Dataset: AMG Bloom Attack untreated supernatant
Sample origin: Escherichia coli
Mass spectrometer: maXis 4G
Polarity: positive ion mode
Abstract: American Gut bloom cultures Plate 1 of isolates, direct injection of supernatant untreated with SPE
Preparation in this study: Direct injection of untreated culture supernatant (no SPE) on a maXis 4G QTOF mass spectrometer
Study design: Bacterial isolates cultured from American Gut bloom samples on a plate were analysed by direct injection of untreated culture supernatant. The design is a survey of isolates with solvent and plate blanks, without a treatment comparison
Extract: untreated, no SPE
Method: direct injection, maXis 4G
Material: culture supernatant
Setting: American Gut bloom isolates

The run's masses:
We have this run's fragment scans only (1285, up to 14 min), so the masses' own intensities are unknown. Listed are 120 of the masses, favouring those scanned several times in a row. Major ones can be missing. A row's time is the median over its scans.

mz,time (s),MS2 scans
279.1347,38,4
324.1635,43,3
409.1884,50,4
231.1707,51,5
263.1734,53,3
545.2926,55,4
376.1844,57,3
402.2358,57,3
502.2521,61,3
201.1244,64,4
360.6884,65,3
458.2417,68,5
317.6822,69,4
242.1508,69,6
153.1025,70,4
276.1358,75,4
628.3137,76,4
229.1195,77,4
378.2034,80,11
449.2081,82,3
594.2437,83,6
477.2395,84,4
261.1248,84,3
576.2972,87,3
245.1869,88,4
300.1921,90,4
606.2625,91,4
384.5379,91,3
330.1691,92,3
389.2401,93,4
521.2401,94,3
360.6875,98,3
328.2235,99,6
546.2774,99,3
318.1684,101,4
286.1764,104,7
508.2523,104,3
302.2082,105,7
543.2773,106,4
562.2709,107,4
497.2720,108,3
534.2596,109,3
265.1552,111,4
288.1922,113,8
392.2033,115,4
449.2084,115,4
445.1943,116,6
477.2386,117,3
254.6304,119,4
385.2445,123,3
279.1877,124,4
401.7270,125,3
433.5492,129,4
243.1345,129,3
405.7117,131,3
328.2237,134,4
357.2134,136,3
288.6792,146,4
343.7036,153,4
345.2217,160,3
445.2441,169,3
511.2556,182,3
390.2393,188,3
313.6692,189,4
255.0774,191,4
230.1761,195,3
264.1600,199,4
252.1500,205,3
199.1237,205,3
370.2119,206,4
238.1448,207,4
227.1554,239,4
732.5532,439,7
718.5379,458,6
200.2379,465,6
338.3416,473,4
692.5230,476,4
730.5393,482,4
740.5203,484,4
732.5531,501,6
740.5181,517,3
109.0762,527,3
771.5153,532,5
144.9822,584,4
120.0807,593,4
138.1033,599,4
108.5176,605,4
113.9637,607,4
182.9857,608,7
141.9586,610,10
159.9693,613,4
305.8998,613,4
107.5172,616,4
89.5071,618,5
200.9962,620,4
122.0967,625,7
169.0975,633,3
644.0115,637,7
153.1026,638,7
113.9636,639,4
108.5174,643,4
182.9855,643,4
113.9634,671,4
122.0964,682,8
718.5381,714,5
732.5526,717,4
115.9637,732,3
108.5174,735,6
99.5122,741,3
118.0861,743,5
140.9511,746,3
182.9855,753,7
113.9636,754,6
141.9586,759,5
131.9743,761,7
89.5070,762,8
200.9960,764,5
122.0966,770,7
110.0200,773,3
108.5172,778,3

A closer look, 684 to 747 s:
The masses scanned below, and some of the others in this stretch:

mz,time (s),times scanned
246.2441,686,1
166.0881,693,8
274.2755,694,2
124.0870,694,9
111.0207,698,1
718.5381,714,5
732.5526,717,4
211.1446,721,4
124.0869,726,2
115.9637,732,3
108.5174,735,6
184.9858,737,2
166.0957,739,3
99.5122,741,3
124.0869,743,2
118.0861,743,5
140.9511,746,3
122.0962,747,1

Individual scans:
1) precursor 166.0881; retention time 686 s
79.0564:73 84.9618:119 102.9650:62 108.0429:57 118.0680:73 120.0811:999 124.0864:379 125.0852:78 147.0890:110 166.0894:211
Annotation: Mass differences fit CH2O2 to 120.0811. Low-mass fragments fit 120.0811 C8H10N+. Often a marker: 120.0811 (phenylalanine immonium); isomers are possible.

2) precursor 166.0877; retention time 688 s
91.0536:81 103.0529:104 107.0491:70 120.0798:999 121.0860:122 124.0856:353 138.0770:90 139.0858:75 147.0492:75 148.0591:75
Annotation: Tentative composition C9H12NO2+. This scan alone may not settle the call.

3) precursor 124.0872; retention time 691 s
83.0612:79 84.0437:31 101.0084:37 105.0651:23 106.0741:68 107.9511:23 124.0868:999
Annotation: The ion is C6H10N3+. This scan alone may not settle the call.

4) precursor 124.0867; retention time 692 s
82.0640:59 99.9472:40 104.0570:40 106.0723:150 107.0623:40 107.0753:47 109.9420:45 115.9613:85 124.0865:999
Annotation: Likely formula C6H9N3 ([M+H]+, ion C6H10N3+).

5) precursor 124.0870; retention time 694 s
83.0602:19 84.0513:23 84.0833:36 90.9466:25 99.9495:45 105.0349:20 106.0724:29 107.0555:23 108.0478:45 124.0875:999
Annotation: Tentative composition C6H10N3+.

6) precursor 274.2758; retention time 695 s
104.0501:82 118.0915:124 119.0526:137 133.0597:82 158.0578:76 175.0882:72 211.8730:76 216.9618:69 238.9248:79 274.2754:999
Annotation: The ion is C16H36NO2+. This scan alone may not settle the call.

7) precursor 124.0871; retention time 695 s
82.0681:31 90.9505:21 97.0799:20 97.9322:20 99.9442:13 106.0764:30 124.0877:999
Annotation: Likely formula C6H9N3 ([M+H]+, ion C6H10N3+).

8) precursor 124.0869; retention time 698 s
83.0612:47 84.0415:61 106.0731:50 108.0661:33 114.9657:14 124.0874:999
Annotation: Tentative composition C6H10N3+.

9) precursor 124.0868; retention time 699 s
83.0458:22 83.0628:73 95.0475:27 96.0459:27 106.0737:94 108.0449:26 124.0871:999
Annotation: The ion is C6H10N3+. This scan alone may not settle the call.

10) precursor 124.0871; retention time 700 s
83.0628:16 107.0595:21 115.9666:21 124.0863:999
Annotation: The ion is C6H10N3+.

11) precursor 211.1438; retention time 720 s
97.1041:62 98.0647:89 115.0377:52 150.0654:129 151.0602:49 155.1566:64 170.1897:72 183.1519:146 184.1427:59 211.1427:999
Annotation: The ion is C11H19N2O2+. This scan alone may not settle the call.

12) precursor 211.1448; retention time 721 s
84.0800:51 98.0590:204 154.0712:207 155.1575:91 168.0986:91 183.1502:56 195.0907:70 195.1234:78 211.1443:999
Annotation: Tentative composition C11H19N2O2+.

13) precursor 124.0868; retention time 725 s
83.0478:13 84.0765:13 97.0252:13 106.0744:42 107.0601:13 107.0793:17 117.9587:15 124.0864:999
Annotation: Likely formula C6H9N3 ([M+H]+, ion C6H10N3+).

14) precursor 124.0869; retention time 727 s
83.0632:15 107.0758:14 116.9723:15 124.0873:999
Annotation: Tentative composition C6H10N3+.

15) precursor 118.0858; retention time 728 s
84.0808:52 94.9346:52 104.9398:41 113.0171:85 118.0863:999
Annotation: Tentative composition C5H12NO2+. This scan alone may not settle the call.

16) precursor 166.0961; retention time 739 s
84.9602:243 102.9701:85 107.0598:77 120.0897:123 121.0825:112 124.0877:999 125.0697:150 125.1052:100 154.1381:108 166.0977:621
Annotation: Mass differences fit CH2O2 to 120.0897. Low-mass fragments fit 107.0598 C6H7N2+.

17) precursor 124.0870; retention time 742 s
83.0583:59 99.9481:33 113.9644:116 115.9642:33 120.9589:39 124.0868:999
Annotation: Tentative composition C6H10N3+.

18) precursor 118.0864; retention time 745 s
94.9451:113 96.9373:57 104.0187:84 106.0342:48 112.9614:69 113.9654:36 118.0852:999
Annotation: Tentative composition C5H12NO2+.

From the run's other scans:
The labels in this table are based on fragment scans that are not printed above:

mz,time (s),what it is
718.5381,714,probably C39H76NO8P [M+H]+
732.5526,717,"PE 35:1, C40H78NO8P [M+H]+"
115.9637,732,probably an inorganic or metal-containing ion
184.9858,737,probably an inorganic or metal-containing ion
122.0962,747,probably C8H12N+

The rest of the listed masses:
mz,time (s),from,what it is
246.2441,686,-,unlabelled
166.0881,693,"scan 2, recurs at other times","tentatively C9H12NO2+ (perhaps background, or a peak's tail)"
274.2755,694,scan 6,probably C16H36NO2+
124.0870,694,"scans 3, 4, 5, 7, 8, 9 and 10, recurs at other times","probably C6H9N3 [M+H]+ (perhaps background, or a peak's tail)"
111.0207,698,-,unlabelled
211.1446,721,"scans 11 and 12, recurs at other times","probably C11H19N2O2+ (perhaps background, or a peak's tail)"
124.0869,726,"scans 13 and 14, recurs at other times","probably C6H9N3 [M+H]+ (perhaps background, or a peak's tail)"
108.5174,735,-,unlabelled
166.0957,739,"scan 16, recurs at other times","unlabelled (perhaps background, or a peak's tail)"
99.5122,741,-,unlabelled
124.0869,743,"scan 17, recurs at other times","tentatively C6H10N3+ (perhaps background, or a peak's tail)"
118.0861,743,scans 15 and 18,tentatively C5H12NO2+
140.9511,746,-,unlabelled